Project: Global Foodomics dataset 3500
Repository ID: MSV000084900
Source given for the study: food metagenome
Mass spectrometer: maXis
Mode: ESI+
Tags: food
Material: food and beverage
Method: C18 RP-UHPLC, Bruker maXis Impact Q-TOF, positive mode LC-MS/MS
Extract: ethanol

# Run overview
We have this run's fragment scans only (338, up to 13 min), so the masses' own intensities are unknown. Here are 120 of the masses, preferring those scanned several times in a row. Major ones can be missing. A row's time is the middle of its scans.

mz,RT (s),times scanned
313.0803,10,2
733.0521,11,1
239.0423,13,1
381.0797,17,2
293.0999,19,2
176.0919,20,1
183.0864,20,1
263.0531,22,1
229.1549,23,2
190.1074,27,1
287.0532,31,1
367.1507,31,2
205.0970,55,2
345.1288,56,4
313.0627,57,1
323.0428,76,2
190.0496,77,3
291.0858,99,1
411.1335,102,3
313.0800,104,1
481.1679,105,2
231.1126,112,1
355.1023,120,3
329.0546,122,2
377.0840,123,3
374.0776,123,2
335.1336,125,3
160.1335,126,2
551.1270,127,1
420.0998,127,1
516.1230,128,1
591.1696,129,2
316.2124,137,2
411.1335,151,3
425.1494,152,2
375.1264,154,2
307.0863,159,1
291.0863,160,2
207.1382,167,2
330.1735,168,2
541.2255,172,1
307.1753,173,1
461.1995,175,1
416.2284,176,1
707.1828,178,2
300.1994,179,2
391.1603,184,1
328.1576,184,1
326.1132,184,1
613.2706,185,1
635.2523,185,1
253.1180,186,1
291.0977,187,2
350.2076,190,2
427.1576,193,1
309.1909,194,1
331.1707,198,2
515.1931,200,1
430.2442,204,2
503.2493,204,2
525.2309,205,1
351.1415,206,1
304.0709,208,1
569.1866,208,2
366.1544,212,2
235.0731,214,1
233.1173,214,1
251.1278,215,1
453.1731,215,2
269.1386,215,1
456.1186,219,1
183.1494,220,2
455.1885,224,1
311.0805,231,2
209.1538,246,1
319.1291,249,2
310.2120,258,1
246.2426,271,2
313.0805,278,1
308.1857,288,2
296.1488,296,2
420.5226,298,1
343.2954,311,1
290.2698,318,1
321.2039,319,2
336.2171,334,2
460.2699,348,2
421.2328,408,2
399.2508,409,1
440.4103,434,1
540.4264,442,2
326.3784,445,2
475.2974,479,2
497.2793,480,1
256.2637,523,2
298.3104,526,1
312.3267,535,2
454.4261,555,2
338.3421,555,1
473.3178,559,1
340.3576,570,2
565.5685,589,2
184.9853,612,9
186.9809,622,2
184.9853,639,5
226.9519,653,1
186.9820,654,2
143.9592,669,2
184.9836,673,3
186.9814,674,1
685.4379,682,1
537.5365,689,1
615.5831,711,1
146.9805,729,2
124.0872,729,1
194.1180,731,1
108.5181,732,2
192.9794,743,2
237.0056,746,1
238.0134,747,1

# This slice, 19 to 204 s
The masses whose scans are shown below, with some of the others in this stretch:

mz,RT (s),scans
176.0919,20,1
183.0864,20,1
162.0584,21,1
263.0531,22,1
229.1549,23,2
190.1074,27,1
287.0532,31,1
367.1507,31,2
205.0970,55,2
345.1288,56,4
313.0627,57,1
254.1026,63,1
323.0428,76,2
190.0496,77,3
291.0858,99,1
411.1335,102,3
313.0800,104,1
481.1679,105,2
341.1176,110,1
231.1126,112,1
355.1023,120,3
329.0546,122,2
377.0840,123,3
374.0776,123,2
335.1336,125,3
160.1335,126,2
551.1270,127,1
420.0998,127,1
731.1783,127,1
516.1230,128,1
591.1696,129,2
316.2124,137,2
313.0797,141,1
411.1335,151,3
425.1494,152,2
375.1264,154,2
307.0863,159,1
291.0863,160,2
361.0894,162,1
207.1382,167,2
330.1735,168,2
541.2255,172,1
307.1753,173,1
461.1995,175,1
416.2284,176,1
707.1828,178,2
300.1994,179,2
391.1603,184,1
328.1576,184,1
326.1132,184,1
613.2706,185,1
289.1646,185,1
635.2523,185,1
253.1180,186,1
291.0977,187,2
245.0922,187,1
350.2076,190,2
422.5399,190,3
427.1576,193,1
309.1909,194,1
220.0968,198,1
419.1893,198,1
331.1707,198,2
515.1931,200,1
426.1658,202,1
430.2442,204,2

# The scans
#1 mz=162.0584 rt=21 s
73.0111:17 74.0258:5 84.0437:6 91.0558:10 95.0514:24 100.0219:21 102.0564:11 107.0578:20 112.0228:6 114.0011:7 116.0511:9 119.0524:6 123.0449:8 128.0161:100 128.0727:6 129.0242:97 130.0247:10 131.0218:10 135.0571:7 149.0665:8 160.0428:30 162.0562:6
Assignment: Ion formula C6H12NO2S+; adduct and structure open. Confidence 0.99. Likely class: Carboxylic acids and derivatives.
Structure candidates for C6H11NO2S [M+H]+, most likely first: 0.08 2-methyl-1,3-thiazinane-4-carboxylic acid, CC1NC(C(=O)O)CCS1; 0.03 2-(ethenylamino)-4-sulfanylbutanoic acid, C=CNC(CCS)C(=O)O; 0.03 2-amino-4-ethenylsulfanylbutanoic acid, C=CSCCC(N)C(=O)O; 0.86 not listed
Peak assignments: 73.0111 C3H5S+ (C3H7NO2 lost); 84.0437 C4H6NO+ (C2H6OS lost); 100.0219 C4H6NS+ (C2H6O2 lost); 114.0011 C4H4NOS+; 119.0524 C5H11OS+ (HNCO lost); 128.0161 C5H6NOS+

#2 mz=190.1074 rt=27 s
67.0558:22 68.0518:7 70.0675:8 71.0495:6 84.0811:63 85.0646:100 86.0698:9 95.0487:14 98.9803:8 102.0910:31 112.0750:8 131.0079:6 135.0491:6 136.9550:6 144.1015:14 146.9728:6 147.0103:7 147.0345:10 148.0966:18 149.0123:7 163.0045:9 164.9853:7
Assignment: Ion formula C8H16NO4+; adduct and structure open. Confidence 1.00.
Peak assignments: 71.0495 C4H7O+ (C4H9NO3 lost); 84.0811 C5H10N+ (C3H6O4 lost); 85.0646 C5H9O+ (C3H7NO3 lost); 95.0487 C6H7O+; 102.0910 C5H12NO+ (C3H4O3 lost); 112.0750 C6H10NO+ (C2H6O3 lost); 144.1015 C7H14NO2+ (CH2O2 lost); 148.0966 C6H14NO3+ (C2H2O lost)

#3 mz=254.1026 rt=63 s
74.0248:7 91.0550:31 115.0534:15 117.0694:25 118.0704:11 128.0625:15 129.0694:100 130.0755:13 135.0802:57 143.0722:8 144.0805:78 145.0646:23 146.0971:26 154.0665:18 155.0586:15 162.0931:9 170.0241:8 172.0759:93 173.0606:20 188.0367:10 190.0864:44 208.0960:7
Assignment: C12H16NO5+; most likely C12H15NO5 as [M+H]+. No structure assigned. Confidence 0.99.
Peak assignments: 91.0550 C7H7+ (C5H9NO5 lost); 115.0534 C9H7+ (C3H9NO5 lost); 117.0694 C9H9+ (C3H7NO5 lost); 128.0625 C10H8+•; 129.0694 C10H9+ (C2H7NO5 lost); 135.0802 C9H11O+ (C3H5NO4 lost); 144.0805 C10H10N+ (C2H6O5 lost); 145.0646 C10H9O+ (C2H7NO4 lost); 146.0971 C10H12N+ (C2H4O5 lost); 155.0586 C7H9NO3+•; 172.0759 C11H10NO+; 173.0606 C11H9O2+; 190.0864 C11H12NO2+ (CH2O2 + H2O lost); 208.0960 C11H14NO3+ (CH2O2 lost)

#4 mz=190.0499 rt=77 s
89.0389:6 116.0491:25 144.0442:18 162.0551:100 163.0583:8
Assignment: Level 2: Kynurenic acid | C10H7NO3 | [M+H]+ | O=C(O)c1cc(=O)c2ccccc2[nH]1. (Organoheterocyclic compounds > Quinolines and derivatives).
Peak assignments: 89.0389 C7H5+ (C3H3NO3 lost); 116.0491 C8H6N+ (C2H2O3 lost); 144.0442 C9H6NO+ (CH2O2 lost); 162.0551 C9H8NO2+ (CO lost)

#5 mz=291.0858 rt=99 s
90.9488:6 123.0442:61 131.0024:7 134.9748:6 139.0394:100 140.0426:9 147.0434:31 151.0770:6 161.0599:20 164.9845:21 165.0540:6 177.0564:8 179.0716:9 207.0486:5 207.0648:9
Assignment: [M+H]+ of epicatechin (C15H14O6); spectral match. Oc1cc(O)c2c(c1)OC(c1ccc(O)c(O)c1)C(O)C2 Alternative with the same formula: 3`,4,4`,5,7-Pentahydroxyflavan (Oc1cc(O)c2c(c1)OC(c1ccc(O)c(O)c1)CC2O). (Phenylpropanoids and polyketides > Flavonoids).
Peak assignments: 123.0442 C7H7O2+ (C8H8O4 lost); 139.0394 C7H7O3+ (C8H8O3 lost); 147.0434 C9H7O2+ (C6H8O4 lost); 161.0599 C10H9O2+ (C5H6O4 lost); 165.0540 C9H9O3+ (C6H6O3 lost); 207.0648 C11H11O4+ (C4H4O2 lost)

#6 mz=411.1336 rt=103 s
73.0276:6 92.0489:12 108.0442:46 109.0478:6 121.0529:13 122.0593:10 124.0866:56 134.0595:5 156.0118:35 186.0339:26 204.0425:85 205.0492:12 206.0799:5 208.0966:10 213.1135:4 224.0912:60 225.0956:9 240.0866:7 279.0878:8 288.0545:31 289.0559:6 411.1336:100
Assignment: C17H23N4O6S+; most likely C17H22N4O6S as [M+H]+. No structure assigned. Confidence 0.93.
Structure candidates for C17H22N4O6S [M+H]+, most likely first: 0.16 Cc1cc(C)nc(NS(=O)(=O)c2ccc(NC3OCC(O)C(O)C3O)cc2)n1 (in silico); 0.04 Cc1cc(C)nc(NS(=O)(=O)c2ccc(NC3OC(CO)C(O)C3O)cc2)n1 (in silico); 0.80 not listed
Peak assignments: 73.0276 C3H5O2+; 92.0489 C6H6N+; 108.0442 C6H6NO+; 121.0529 C7H7NO+•; 122.0593 C7H8NO+; 124.0866 C6H10N3+; 134.0595 C8H8NO+; 156.0118 C6H6NO2S+; 205.0492 C11H9O4+; 208.0966 C11H14NO3+; 213.1135 C12H13N4+ (C5H10O6S lost); 224.0912 C11H14NO4+ (C6H9N3O2S lost); 240.0866 C11H14NO5+ (C6H9N3OS lost); 279.0878 C15H11N4O2+; 288.0545 C11H14NO6S+ (C6H9N3 lost); 411.1336 C17H23N4O6S+ (precursor)

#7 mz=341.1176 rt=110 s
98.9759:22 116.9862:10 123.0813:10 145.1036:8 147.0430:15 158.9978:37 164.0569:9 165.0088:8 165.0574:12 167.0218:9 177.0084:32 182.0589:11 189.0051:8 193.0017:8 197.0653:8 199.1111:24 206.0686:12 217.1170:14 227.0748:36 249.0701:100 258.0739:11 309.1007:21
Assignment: Reads as calcium adduct ion (CaC17H21N2O3+). Confidence 0.57.

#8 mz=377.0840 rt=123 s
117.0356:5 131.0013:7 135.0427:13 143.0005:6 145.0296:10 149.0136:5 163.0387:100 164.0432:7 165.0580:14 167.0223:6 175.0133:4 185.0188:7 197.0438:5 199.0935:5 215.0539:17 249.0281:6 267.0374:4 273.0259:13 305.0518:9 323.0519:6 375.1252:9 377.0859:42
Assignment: Tentatively Chlorogenic Acid, O=C(C=Cc1ccc(O)c(O)c1)OC1CC(O)(C(=O)O)CC(O)C1O (C16H18O9, [M+Na]+). Confidence 0.70. Likely class: Organooxygen compounds. A better scan would help confirm this.
Structure candidates for C16H18O9 [M+Na]+, most likely first: 0.70 Chlorogenic Acid, O=C(C=Cc1ccc(O)c(O)c1)OC1CC(O)(C(=O)O)CC(O)C1O; 0.05 Cryptochlorogenic acid, O=C(C=Cc1ccc(O)c(O)c1)OC1C(O)CC(O)(C(=O)O)CC1O; 0.03 1-Caffeoylquinic acid, O=C(C=Cc1ccc(O)c(O)c1)OC1(C(=O)O)CC(O)C(O)C(O)C1; 0.22 not listed
Peak assignments: 135.0427 C6H8NaO2+; 163.0387 C9H7O3+; 197.0438 C9H9O5+ (C7H9NaO4 lost); 377.0859 C16H18NaO9+ (precursor)

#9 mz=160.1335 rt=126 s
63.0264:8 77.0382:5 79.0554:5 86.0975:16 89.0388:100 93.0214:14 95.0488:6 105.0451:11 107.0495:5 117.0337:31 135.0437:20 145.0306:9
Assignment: Tentative composition C8H18NO2+. Some main peaks are unassigned, so the spectrum may be mixed.

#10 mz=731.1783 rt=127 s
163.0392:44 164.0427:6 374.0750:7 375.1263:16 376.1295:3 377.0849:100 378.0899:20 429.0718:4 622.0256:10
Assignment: Elutes with scan 8, and the two masses fit one molecule, C16H18O9, as [M+Na]+ there and [2M+Na]+ here. The ion is then C32H36NaO18+.
Peak assignments: 163.0392 C9H7O3+; 375.1263 C14H24NaO10+; 377.0849 C16H18NaO9+

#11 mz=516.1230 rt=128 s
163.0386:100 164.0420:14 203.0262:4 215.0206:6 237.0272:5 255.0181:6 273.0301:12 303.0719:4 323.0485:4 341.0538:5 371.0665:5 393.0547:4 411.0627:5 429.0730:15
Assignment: Formula only (level 4): ion C25H16F2N7O4+; adduct uncertain.
Peak assignments: 163.0386 C9H7O3+; 303.0719 C19H9F2N2+; 429.0730 C21H10FN6O4+ (C4H6FN lost)

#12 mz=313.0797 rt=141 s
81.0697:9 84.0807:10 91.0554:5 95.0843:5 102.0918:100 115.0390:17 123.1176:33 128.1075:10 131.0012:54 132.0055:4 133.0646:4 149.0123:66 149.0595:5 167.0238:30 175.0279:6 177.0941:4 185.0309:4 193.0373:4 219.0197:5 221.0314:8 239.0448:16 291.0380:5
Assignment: Likely metal adduct ion. A better scan would help confirm this. Confidence 0.80.

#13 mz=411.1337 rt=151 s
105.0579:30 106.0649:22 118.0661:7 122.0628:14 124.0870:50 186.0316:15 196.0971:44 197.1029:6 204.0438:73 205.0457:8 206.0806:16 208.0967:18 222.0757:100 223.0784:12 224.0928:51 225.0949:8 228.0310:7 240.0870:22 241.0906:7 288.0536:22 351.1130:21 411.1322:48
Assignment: C17H23N4O6S+; most likely C17H22N4O6S as [M+H]+. No structure assigned. Confidence 0.81.
Structure candidates for C17H22N4O6S [M+H]+, most likely first: 0.11 Cc1cc(C)nc(NS(=O)(=O)c2ccc(NCC(=O)C(O)C(O)CO)cc2)n1 (in silico); 0.89 not listed
Peak assignments: 105.0579 C7H7N+•; 106.0649 C7H8N+; 118.0661 C8H8N+; 122.0628 C4H12NOS+; 124.0870 C6H10N3+; 186.0316 C11H6O3+•; 196.0971 C10H14NO3+; 206.0806 C11H12NO3+; 208.0967 C11H14NO3+; 222.0757 C11H12NO4+ (C6H11N3O2S lost); 224.0928 C11H14NO4+ (C6H9N3O2S lost); 240.0870 C11H14NO5+ (C6H9N3OS lost); 288.0536 C11H14NO6S+ (C6H9N3 lost); 351.1130 C15H19N4O4S+ (C2H4O2 lost); 411.1322 C17H23N4O6S+ (precursor)

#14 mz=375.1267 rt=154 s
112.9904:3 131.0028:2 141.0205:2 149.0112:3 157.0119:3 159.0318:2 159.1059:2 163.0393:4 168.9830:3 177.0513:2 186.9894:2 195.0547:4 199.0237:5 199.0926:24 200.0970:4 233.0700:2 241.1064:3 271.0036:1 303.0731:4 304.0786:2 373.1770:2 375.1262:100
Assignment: Ion formula C14H24NaO10+; adduct and structure open. A better scan would help confirm this.

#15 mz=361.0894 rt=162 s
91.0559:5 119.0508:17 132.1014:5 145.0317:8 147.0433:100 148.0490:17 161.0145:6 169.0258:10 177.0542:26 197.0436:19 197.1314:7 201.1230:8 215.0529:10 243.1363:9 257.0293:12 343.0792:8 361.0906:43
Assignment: [M+Na]+ of C16H18O8; a weak lead is O=C(C=Cc1ccc(O)cc1)OC1CC(O)(C(=O)O)CC(O)C1O or something close to it. Confidence 0.70. Likely class: Organooxygen compounds. A better scan would help confirm this.
Structure candidates for C16H18O8 [M+Na]+, most likely first: 0.36 O=C(C=Cc1ccc(O)cc1)OC1CC(O)(C(=O)O)CC(O)C1O; 0.10 4-P-Coumaroylquinic acid, O=C(C=Cc1ccc(O)cc1)OC1C(O)CC(O)(C(=O)O)CC1O; 0.03 O=C(C=Cc1ccc(O)cc1)OC(=O)C1(O)CC(O)C(O)C(O)C1; 0.51 not listed
Peak assignments: 147.0433 C9H7O2+; 169.0258 C9H6NaO2+ (C7H12O6 lost); 177.0542 C10H9O3+ (C6H9NaO5 lost); 215.0529 C7H12NaO6+ (C9H6O2 lost); 257.0293 C10H9O8+ (C6H9Na lost); 343.0792 C16H16NaO7+ (H2O lost); 361.0906 C16H18NaO8+ (precursor)

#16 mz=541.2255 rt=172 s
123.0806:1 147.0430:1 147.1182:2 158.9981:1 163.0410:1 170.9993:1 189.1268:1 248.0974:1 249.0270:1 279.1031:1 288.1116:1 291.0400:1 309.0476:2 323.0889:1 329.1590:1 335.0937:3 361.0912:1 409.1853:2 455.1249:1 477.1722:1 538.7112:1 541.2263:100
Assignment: Tentative composition C24H38NaO12+. A better scan would help confirm this.

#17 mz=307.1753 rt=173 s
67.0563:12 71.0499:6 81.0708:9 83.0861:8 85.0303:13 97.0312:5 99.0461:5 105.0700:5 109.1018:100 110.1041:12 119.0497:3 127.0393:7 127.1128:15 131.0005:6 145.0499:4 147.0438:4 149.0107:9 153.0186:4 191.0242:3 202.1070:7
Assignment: Ion formula C14H27O7+; adduct and structure open. A better scan would help confirm this. Confidence 0.91.
Peak assignments: 71.0499 C4H7O+; 81.0708 C6H9+; 83.0861 C6H11+; 105.0700 C8H9+; 109.1018 C8H13+ (C6H14O7 lost); 127.0393 C6H7O3+; 147.0438 C9H7O2+

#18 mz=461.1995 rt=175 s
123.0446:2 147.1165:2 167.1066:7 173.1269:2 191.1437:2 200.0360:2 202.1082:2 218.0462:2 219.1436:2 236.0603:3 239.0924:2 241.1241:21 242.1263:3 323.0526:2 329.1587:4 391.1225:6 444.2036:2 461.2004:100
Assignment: Ion formula C19H34NaO11+; adduct and structure open. This ion alone may not settle the call.

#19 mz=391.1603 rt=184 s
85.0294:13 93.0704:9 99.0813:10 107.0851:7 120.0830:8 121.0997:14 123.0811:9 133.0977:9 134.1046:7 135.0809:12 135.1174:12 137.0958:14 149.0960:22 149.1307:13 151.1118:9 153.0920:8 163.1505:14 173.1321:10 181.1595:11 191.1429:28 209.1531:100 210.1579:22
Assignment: By mass alone: 173.1321 C13H17+, 151.1118 C10H15O+, 149.0960 C10H13O+, 135.1174 C10H15+, 135.0809 C9H11O+, 133.0977 C5H13N2O2+, 123.0811 C8H11O+, 107.0851 C8H11+, 93.0704 C7H9+.

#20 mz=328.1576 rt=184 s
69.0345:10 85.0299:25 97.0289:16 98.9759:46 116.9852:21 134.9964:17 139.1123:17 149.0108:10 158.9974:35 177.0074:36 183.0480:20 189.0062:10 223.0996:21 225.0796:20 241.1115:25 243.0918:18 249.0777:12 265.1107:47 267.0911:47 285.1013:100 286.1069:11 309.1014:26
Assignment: By mass alone: 139.1123 C9H15O+, 97.0289 C5H5O2+.

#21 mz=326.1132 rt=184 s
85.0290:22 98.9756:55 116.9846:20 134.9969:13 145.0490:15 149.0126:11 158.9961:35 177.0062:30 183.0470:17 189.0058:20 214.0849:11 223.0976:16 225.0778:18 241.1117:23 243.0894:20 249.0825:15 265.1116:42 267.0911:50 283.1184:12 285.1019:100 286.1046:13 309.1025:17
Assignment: By mass alone: 85.0290 C4H5O2+.

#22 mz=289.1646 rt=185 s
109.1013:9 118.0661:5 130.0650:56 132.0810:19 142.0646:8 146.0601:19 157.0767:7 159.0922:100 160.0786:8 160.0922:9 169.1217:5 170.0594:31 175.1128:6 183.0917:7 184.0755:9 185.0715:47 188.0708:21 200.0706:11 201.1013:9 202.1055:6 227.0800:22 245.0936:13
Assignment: Tentative composition C14H25O6+. This ion alone may not settle the call. Some main peaks are unassigned, so the spectrum may be mixed.

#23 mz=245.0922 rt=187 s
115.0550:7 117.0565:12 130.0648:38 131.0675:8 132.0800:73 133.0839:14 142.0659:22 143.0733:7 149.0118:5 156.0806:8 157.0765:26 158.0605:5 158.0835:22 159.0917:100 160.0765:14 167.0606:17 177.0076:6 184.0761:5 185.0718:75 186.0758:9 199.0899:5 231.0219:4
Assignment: C13H13N2O3+; most likely C13H12N2O3 as [M+H]+. No structure assigned. Confidence 0.70. Likely class: Indoles and derivatives.
Structure candidates for C13H12N2O3 [M+H]+, most likely first: 0.05 O=C(O)CC(=O)NC=Cc1c[nH]c2ccccc12 (in silico); 0.05 4-(1H-indol-3-yl)-2-oxopyrrolidine-3-carboxylic acid, O=C(O)C1C(=O)NCC1c1c[nH]c2ccccc12; 0.90 not listed
Peak assignments: 115.0550 C9H7+ (C4H6N2O3 lost); 117.0565 C8H7N+•; 130.0648 C9H8N+ (C4H5NO3 lost); 132.0800 C9H10N+ (C4H3NO3 lost); 142.0659 C10H8N+ (C3H5NO3 lost); 156.0806 C11H10N+ (C2H3NO3 lost); 157.0765 C10H9N2+ (C3H4O3 lost); 158.0605 C10H8NO+ (C3H5NO2 lost); 158.0835 C10H10N2+•; 159.0917 C10H11N2+ (C3H2O3 lost); 160.0765 C10H10NO+ (C3H3NO2 lost); 167.0606 C11H7N2+ (C2H6O3 lost); 184.0761 C12H10NO+ (CH3NO2 lost); 185.0718 C11H9N2O+ (C2H4O2 lost)

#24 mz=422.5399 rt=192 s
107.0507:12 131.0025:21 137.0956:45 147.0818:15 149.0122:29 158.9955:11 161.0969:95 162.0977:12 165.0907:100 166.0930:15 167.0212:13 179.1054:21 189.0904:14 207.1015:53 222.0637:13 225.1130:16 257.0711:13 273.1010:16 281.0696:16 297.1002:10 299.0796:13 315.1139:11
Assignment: No confident match or formula.

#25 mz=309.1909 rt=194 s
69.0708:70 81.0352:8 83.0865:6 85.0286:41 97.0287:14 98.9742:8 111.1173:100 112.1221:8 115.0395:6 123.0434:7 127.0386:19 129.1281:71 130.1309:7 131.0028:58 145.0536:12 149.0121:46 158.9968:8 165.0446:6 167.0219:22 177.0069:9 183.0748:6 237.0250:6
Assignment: Losses from the precursor: C6H12O6 to 129.1281. By mass alone: 129.1281 C8H17O+, 111.1173 C8H15+, 97.0287 C5H5O2+, 85.0286 C4H5O2+.

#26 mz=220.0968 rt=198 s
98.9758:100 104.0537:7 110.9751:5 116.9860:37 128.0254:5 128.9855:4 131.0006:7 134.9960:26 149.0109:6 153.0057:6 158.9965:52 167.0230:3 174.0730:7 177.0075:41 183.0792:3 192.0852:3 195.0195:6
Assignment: Reads as calcium adduct ion (CaC6H18N3O3+). Confidence 0.66.

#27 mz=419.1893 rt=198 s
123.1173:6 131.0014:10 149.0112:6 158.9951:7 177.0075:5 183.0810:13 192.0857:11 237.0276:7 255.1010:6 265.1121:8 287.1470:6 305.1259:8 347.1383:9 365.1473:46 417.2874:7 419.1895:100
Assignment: Losses from the precursor: C5H8O4 to 287.1470. By mass alone: 123.1173 C9H15+.

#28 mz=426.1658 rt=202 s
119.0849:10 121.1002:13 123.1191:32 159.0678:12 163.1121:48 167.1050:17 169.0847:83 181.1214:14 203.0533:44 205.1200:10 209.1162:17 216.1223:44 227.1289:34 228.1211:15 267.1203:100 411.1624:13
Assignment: By mass alone: 163.1121 C11H15O+, 119.0849 C9H11+.

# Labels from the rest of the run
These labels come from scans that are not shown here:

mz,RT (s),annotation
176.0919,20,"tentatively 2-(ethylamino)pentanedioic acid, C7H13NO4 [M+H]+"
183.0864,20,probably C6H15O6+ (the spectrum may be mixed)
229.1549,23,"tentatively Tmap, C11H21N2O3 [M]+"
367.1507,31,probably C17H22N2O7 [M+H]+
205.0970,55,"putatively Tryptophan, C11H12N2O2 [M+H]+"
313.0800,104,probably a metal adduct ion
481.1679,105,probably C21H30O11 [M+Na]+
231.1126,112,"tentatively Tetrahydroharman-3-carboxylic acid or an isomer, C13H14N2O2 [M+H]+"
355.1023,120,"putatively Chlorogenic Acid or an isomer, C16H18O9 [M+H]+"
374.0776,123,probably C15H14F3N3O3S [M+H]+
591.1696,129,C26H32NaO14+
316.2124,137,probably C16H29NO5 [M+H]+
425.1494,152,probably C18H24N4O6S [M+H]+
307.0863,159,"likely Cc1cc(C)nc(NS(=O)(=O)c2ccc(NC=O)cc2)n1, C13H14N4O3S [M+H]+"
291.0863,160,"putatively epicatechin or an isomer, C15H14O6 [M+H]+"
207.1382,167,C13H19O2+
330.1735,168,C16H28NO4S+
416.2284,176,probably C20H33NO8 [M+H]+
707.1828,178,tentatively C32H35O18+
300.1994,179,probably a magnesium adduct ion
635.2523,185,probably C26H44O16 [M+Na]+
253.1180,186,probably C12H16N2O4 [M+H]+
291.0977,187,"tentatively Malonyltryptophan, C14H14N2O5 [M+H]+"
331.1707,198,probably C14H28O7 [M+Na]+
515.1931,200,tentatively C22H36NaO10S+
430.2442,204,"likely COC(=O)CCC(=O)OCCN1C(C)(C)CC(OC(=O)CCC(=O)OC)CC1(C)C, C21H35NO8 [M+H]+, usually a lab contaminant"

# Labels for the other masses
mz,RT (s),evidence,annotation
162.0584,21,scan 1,C6H12NO2S+
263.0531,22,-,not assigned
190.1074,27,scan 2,C8H16NO4+
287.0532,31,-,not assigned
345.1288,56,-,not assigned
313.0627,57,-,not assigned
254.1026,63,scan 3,probably C12H15NO5 [M+H]+
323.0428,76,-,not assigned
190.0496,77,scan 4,"putatively Kynurenic acid, C10H7NO3 [M+H]+"
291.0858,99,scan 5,"putatively epicatechin or an isomer, C15H14O6 [M+H]+"
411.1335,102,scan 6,probably C17H22N4O6S [M+H]+
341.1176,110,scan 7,probably a calcium adduct ion
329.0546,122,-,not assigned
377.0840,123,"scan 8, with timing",probably [M+Na]+ of the molecule that gives 355.1023 (putatively Chlorogenic Acid or an isomer)
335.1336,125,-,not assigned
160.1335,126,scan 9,tentatively C8H18NO2+ (the spectrum may be mixed)
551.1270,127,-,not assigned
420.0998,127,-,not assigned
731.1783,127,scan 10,C32H36NaO18+
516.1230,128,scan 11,C25H16F2N7O4+
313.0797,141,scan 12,probably a metal adduct ion
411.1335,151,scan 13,probably C17H22N4O6S [M+H]+
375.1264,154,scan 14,probably C14H24NaO10+
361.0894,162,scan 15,"tentatively O=C(C=Cc1ccc(O)cc1)OC1CC(O)(C(=O)O)CC(O)C1O or an isomer, C16H18O8 [M+Na]+"
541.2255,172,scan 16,tentatively C24H38NaO12+
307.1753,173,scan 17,probably C14H27O7+
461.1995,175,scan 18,probably C19H34NaO11+
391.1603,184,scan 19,not assigned
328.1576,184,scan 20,not assigned
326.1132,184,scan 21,not assigned
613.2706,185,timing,probably [M+H]+ of the molecule that gives 635.2523 (C26H44O16)
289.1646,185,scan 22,tentatively C14H25O6+ (the spectrum may be mixed)
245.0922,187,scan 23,probably C13H12N2O3 [M+H]+
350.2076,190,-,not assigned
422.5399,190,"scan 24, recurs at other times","not assigned (perhaps background, or a peak's tail)"
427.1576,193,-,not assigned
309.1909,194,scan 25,not assigned
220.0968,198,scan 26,probably a calcium adduct ion
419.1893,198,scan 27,not assigned
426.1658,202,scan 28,not assigned

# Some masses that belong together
- At 120 s, 2 masses probably come from one molecule, putatively Chlorogenic Acid or an isomer (C16H18O9): 355.1023 [M+H]+ and 377.0840 [M+Na]+.
- At 185 s, 2 masses probably come from one molecule, C26H44O16: 635.2523 [M+Na]+ and 613.2706 [M+H]+.